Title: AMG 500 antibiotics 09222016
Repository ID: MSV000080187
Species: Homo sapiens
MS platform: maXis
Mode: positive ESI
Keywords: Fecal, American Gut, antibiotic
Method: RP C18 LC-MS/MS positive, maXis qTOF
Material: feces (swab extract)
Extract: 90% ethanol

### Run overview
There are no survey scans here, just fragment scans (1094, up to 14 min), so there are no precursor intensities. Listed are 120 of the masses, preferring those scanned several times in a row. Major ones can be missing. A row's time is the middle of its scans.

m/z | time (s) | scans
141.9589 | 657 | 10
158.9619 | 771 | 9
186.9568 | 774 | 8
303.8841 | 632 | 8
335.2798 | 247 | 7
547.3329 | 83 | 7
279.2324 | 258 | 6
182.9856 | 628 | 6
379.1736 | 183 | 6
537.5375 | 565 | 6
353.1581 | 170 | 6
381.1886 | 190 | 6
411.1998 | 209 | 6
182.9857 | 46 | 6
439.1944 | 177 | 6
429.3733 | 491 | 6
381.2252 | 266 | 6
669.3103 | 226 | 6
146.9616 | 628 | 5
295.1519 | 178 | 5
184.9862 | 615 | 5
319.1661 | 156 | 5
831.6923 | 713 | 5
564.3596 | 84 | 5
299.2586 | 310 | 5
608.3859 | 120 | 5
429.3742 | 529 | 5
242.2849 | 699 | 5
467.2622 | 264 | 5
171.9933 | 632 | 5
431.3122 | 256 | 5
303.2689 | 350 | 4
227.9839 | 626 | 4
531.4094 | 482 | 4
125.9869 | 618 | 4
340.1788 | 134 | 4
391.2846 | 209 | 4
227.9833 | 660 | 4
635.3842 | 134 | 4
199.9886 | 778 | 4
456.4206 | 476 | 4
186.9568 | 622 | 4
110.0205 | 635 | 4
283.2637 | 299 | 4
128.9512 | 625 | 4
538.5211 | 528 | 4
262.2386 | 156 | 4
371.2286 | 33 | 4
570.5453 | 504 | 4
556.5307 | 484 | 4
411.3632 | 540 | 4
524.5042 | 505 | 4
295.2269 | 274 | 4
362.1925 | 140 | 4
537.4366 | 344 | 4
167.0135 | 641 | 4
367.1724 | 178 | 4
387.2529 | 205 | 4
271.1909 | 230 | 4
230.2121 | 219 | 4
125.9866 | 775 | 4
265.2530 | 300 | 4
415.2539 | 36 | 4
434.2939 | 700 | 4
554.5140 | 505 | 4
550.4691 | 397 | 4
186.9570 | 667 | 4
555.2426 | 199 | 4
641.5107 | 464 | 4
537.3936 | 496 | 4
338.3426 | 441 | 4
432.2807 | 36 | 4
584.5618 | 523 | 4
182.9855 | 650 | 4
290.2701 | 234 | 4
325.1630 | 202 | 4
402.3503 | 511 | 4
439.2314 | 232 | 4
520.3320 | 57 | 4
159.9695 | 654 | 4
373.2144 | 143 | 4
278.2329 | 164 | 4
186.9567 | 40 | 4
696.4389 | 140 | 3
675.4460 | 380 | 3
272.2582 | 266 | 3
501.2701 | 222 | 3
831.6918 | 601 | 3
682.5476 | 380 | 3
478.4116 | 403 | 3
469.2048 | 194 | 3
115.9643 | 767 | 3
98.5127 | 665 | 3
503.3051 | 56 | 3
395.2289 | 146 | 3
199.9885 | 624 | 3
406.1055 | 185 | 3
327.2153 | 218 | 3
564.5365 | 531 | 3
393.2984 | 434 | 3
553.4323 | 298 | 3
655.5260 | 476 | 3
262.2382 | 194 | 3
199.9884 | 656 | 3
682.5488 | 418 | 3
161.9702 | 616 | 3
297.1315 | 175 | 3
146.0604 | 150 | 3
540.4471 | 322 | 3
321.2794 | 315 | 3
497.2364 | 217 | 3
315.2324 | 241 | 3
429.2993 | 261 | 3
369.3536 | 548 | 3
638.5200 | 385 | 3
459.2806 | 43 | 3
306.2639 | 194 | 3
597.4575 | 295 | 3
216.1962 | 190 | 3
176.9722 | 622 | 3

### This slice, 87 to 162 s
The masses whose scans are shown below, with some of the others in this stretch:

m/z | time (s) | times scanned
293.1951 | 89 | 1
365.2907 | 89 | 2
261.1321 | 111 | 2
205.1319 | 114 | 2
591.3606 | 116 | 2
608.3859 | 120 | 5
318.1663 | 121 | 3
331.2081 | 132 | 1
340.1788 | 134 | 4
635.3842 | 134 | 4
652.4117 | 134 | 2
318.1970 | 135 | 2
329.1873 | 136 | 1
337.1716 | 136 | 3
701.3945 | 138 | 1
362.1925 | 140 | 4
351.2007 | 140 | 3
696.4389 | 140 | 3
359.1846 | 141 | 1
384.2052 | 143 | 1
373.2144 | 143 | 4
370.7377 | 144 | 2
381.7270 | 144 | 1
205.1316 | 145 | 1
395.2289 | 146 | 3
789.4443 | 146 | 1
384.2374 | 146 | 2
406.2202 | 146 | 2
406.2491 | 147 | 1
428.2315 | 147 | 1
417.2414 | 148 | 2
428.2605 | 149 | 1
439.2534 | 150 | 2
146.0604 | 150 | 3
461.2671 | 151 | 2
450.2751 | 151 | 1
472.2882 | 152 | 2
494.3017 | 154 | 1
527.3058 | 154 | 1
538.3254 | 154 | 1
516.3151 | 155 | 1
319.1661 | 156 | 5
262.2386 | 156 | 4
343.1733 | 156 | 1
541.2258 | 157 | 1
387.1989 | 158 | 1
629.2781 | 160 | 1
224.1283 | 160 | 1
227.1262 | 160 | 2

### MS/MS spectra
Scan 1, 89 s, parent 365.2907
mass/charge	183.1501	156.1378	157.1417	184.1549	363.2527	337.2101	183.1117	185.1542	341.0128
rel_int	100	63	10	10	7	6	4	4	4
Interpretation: Tentative composition C20H37N4O2+. Another ion of the same compound would help confirm this.
Peaks:
183.1501 = C10H19N2O+

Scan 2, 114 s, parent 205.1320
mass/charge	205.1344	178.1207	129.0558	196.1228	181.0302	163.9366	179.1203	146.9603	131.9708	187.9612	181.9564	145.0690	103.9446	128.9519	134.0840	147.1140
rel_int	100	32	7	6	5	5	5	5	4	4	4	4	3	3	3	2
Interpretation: Mass differences fit HCN to 178.1207.

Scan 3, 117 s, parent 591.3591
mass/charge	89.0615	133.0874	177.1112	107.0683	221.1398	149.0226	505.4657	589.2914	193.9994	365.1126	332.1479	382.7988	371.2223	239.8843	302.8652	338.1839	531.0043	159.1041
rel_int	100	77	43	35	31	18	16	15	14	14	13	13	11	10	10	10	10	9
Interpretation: Composition C26H55O14+; not identified further. This scan alone may not settle the call. Much of the strong signal is not assigned to this ion.

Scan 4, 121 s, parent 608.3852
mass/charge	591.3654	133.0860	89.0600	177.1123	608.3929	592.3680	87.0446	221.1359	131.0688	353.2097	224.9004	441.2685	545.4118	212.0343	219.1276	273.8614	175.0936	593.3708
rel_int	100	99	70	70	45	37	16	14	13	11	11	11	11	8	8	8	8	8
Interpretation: Tentative composition C26H58NO14+. This scan alone may not settle the call.
Peaks:
87.0446 = C4H7O2+
89.0600 = C4H9O2+
133.0860 = C6H13O3+
177.1123 = C8H17O4+
608.3929 = precursor

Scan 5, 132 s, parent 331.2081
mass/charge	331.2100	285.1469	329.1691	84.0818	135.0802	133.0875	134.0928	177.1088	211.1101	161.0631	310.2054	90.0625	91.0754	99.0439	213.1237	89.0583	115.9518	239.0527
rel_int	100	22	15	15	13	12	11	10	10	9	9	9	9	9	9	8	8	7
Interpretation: Low-mass fragments fit 91.0754 C4H11O2+, 84.0818 C5H10N+. Commonly read as 84.0818 (lysine or pipecolate immonium), though other structures fit.

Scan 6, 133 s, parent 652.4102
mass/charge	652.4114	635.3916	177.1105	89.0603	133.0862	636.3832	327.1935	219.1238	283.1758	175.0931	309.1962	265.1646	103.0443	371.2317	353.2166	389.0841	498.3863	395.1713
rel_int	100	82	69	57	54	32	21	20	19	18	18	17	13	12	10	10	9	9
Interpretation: Composition C28H62NO15+; not identified further.

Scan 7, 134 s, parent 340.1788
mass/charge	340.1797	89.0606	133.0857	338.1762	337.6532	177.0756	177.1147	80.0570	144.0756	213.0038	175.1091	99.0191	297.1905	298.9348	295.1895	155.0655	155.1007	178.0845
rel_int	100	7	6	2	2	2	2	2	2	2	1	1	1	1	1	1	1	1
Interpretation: Low-mass fragments fit 99.0191 C3H3N2O2+, 89.0606 C4H9O2+. Commonly read as 89.0606 (polyethylene glycol unit), though other structures fit.

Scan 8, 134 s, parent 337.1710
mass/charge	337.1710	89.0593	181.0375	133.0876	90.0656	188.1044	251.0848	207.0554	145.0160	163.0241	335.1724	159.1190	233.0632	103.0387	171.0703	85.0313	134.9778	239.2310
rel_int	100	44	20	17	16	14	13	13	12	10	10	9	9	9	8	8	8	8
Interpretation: Low-mass fragments fit 103.0387 C4H7O3+, 89.0593 C4H9O2+. Commonly read as 89.0593 (polyethylene glycol unit), though other structures fit.

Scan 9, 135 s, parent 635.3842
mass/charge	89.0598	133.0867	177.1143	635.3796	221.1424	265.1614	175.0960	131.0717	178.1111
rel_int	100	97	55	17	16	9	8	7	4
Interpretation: Tentatively HO-PEG14-OH, OCCOCCOCCOCCOCCOCCOCCOCCOCCOCCOCCOCCOCCOCCO (C28H58O15, [M+H]+). Likely class: Organooxygen compounds. This scan alone may not settle the call.
Peaks:
89.0598 = C4H9O2+
133.0867 = C6H13O3+
175.0960 = C8H15O4+
635.3796 = precursor
Candidates for C28H58O15 [M+H]+, with the chance of each:
HO-PEG14-OH, OCCOCCOCCOCCOCCOCCOCCOCCOCCOCCOCCOCCOCCOCCO (0.63)
other (0.37)

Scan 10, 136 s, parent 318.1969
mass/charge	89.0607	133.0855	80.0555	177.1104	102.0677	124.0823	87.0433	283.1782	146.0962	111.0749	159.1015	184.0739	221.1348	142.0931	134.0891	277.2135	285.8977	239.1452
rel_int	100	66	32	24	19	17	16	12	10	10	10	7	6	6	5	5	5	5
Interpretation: Low-mass fragments fit 146.0962 C10H12N+, 89.0607 C4H9O2+, 87.0433 C4H7O2+. Commonly read as 89.0607 (polyethylene glycol unit), though other structures fit.

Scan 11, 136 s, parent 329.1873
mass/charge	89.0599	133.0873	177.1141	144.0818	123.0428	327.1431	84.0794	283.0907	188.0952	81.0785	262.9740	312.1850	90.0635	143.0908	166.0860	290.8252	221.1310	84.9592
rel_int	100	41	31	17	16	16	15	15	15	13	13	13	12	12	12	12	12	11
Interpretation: Low-mass fragments fit 144.0818 C10H10N+, 133.0873 C6H13O3+, 89.0599 C4H9O2+. Commonly read as 133.0873 (polyethylene glycol unit), 89.0599 (polyethylene glycol unit), though other structures fit.

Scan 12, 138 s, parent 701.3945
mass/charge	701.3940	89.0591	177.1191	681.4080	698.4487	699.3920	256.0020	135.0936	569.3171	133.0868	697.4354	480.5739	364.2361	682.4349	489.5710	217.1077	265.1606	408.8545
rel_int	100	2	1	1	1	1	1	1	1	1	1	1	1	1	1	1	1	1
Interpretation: Tentative composition C30H62NaO16+. Another ion of the same compound would help confirm this.

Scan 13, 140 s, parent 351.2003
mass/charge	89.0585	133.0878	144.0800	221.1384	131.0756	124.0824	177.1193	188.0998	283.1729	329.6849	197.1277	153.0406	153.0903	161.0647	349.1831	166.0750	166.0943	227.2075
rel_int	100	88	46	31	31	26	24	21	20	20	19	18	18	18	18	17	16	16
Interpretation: Tentative composition C16H31O8+. This scan alone may not settle the call. Much of the strong signal is not assigned to this ion.

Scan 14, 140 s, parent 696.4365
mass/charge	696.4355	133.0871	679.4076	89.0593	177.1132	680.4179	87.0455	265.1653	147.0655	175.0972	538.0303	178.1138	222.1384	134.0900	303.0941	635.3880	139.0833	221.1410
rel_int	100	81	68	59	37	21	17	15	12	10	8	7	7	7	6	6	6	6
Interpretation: Likely HO-PEG15-OH, OCCOCCOCCOCCOCCOCCOCCOCCOCCOCCOCCOCCOCCOCCOCCO (C30H62O16, [M+NH4]+). Likely class: Organooxygen compounds.
Peaks:
89.0593 = C4H9O2+ (*CCOCCO)
133.0871 = C6H13O3+ (*CCOCCOCCO)
147.0655 = C6H11O4+
175.0972 = C8H15O4+
177.1132 = C8H17O4+ (*CCOCCOCCOCCO)
265.1653 = C12H25O6+ (*CCOCCOCCOCCOCCOCCO)
303.0941 = C9H19O11+
635.3880 = C28H59O15+ (*OCCOCCOCCOCCOCCOCCOCCOCCOCCOCCOCCOCCOCCOCCO)
696.4355 = precursor
Candidates for C30H62O16 [M+NH4]+, with the chance of each:
HO-PEG15-OH, OCCOCCOCCOCCOCCOCCOCCOCCOCCOCCOCCOCCOCCOCCOCCO (0.72)
other (0.28)

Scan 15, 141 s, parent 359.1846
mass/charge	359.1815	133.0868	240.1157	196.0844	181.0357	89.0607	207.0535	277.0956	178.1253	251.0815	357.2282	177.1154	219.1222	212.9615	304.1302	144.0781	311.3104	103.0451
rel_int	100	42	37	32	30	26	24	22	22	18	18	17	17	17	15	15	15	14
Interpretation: Low-mass fragments fit 133.0868 C6H13O3+, 89.0607 C4H9O2+. Commonly read as 133.0868 (polyethylene glycol unit), 89.0607 (polyethylene glycol unit), though other structures fit.

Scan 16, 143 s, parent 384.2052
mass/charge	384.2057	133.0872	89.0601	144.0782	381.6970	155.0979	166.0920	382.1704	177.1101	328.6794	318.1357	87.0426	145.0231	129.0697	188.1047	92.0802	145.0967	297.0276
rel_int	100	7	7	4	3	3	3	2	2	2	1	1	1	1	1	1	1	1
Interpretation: Low-mass fragments fit 145.0967 C6H13N2O2+, 133.0872 C6H13O3+, 129.0697 C10H9+, 89.0601 C4H9O2+. Commonly read as 133.0872 (polyethylene glycol unit), 89.0601 (polyethylene glycol unit), though other structures fit.

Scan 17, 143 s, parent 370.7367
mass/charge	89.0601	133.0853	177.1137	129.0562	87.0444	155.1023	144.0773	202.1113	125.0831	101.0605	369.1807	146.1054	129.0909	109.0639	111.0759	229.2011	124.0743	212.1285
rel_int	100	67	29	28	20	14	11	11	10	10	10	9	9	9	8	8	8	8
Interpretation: Low-mass fragments fit 101.0605 C5H9O2+, 89.0601 C4H9O2+, 87.0444 C4H7O2+. Commonly read as 89.0601 (polyethylene glycol unit), though other structures fit.

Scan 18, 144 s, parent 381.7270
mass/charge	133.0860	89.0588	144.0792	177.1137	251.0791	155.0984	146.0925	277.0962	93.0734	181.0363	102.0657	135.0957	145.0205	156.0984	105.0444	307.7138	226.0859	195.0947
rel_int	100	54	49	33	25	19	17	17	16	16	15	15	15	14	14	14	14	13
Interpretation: Low-mass fragments fit 146.0925 C5H12N3O2+, 105.0444 C6H5N2+, 102.0657 C3H8N3O+.

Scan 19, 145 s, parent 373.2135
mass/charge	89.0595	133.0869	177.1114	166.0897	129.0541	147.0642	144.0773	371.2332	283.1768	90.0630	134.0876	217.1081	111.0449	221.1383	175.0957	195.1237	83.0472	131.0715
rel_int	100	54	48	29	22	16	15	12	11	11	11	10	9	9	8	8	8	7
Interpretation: Low-mass fragments fit 133.0869 C6H13O3+, 131.0715 C6H11O3+, 111.0449 C6H7O2+, 89.0595 C4H9O2+. Commonly read as 133.0869 (polyethylene glycol unit), 89.0595 (polyethylene glycol unit), though other structures fit.

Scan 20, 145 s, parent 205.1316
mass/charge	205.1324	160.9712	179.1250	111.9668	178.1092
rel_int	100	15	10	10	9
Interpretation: Tentative composition C10H18N2NaO+. Another ion of the same compound would help confirm this.

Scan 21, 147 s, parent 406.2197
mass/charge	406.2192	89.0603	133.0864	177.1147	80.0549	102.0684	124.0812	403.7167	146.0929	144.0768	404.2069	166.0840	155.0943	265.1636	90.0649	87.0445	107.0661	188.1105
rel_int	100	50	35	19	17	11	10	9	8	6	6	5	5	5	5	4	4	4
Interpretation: Low-mass fragments fit 144.0768 C5H10N3O2+, 89.0603 C4H9O2+, 87.0445 C4H7O2+. Commonly read as 89.0603 (polyethylene glycol unit), though other structures fit.

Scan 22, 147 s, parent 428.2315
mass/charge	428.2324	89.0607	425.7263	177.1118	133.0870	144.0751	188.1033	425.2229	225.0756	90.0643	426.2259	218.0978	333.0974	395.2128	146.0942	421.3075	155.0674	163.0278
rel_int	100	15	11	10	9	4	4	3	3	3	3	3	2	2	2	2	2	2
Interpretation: Low-mass fragments fit 133.0870 C6H13O3+, 89.0607 C4H9O2+. Commonly read as 133.0870 (polyethylene glycol unit), 89.0607 (polyethylene glycol unit), though other structures fit.

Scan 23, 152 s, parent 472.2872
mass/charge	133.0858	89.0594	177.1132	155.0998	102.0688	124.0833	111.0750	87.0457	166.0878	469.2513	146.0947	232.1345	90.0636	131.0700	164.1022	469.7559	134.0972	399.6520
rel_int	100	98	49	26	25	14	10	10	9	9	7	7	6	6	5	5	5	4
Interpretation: Low-mass fragments fit 166.0878 C9H12NO2+, 89.0594 C4H9O2+. Commonly read as 89.0594 (polyethylene glycol unit), though other structures fit.

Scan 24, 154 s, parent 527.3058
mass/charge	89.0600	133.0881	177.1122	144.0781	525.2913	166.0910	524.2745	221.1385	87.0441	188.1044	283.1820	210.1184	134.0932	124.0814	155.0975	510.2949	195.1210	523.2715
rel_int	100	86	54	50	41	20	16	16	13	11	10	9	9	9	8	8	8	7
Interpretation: Low-mass fragments fit 89.0600 C4H9O2+, 87.0441 C4H7O2+. Commonly read as 89.0600 (polyethylene glycol unit), though other structures fit.

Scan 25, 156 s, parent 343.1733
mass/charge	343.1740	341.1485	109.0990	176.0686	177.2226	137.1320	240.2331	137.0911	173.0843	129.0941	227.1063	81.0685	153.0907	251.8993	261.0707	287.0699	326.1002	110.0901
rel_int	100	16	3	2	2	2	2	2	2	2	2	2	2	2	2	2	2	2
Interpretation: Tentative composition C15H28NaO7+. Another ion of the same compound would help confirm this.

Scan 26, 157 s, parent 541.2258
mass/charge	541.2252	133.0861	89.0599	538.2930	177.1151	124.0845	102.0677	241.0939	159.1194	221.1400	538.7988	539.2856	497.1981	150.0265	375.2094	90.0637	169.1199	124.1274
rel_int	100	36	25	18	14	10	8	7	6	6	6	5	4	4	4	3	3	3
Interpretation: Low-mass fragments fit 89.0599 C4H9O2+. Commonly read as 89.0599 (polyethylene glycol unit), though other structures fit.

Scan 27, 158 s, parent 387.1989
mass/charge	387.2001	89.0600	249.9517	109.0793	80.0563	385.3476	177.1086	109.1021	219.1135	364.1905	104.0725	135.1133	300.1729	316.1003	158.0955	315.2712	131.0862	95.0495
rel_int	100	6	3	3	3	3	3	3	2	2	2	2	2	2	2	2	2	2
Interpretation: Low-mass fragments fit 131.0862 C10H11+, 109.1021 C8H13+, 89.0600 C4H9O2+. Commonly read as 89.0600 (polyethylene glycol unit), though other structures fit.

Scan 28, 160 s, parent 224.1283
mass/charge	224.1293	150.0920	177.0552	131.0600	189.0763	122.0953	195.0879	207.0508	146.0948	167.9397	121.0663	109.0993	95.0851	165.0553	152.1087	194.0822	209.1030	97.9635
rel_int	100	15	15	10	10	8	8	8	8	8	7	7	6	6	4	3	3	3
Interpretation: Tentative composition C12H18NO3+. This scan alone may not settle the call.

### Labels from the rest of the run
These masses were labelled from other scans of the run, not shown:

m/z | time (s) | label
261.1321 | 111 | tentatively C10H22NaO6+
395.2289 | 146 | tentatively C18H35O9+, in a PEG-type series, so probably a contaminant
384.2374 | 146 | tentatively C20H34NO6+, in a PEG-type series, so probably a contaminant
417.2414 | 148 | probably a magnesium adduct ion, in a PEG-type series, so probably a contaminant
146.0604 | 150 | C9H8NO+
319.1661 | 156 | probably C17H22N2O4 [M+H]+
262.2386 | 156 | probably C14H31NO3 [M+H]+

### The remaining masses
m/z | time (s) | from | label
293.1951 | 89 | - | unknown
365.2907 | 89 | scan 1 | tentatively C20H37N4O2+
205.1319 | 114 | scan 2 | unknown
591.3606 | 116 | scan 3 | probably C26H55O14+ (the spectrum may be mixed)
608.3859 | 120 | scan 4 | tentatively C26H58NO14+
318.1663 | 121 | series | probably an ethoxylated polymer, in a series 44.026 Da apart in neutral mass
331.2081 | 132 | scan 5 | unknown
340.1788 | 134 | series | probably an ethoxylated polymer, in a series 44.026 Da apart in neutral mass
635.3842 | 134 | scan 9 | tentatively HO-PEG14-OH, C28H58O15 [M+H]+, usually a lab contaminant
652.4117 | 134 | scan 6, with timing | probably [M+NH4]+ of the molecule that gives 635.3842 (tentatively HO-PEG14-OH), usually a lab contaminant
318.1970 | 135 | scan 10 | unknown
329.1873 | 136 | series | probably an ethoxylated polymer, in a series 44.026 Da apart in neutral mass
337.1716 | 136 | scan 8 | unknown
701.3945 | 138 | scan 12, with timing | probably [M+Na]+ of the molecule that gives 696.4389 (likely HO-PEG15-OH), usually a lab contaminant
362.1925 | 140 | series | probably an ethoxylated polymer, in a series 44.026 Da apart in neutral mass
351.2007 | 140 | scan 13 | tentatively C16H31O8+ (the spectrum may be mixed), in a PEG-type series, so probably a contaminant
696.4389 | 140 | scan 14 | likely HO-PEG15-OH, C30H62O16 [M+NH4]+, usually a lab contaminant
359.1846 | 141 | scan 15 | unknown
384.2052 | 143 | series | probably an ethoxylated polymer, in a series 44.026 Da apart in neutral mass
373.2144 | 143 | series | probably an ethoxylated polymer, in a series 44.026 Da apart in neutral mass
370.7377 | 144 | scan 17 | unknown
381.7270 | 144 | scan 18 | unknown
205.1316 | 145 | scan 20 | tentatively C10H18N2NaO+
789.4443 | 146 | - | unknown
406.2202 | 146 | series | probably an ethoxylated polymer, in a series 44.026 Da apart in neutral mass
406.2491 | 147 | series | probably an ethoxylated polymer, in a series 44.026 Da apart in neutral mass
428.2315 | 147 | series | probably an ethoxylated polymer, in a series 44.026 Da apart in neutral mass
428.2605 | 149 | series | probably an ethoxylated polymer, in a series 44.026 Da apart in neutral mass
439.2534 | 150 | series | probably an ethoxylated polymer, in a series 44.026 Da apart in neutral mass
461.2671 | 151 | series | probably an ethoxylated polymer, in a series 44.026 Da apart in neutral mass
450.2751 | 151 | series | probably an ethoxylated polymer, in a series 44.026 Da apart in neutral mass
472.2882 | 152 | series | probably an ethoxylated polymer, in a series 44.026 Da apart in neutral mass
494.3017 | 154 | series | probably an ethoxylated polymer, in a series 44.026 Da apart in neutral mass
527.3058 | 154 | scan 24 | unknown
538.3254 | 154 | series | probably an ethoxylated polymer, in a series 44.026 Da apart in neutral mass
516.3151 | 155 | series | probably an ethoxylated polymer, in a series 44.026 Da apart in neutral mass
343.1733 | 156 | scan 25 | tentatively C15H28NaO7+
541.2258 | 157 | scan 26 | unknown
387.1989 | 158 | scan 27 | unknown
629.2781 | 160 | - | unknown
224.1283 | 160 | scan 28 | tentatively C12H18NO3+
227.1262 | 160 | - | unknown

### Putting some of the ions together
- At 134 s, 2 masses probably come from one molecule, tentatively HO-PEG14-OH (C28H58O15), usually a lab contaminant: 635.3842 [M+H]+ and 652.4117 [M+NH4]+.
- At 140 s, 2 masses probably come from one molecule, likely HO-PEG15-OH (C30H62O16), usually a lab contaminant: 696.4389 [M+NH4]+ and 701.3945 [M+Na]+.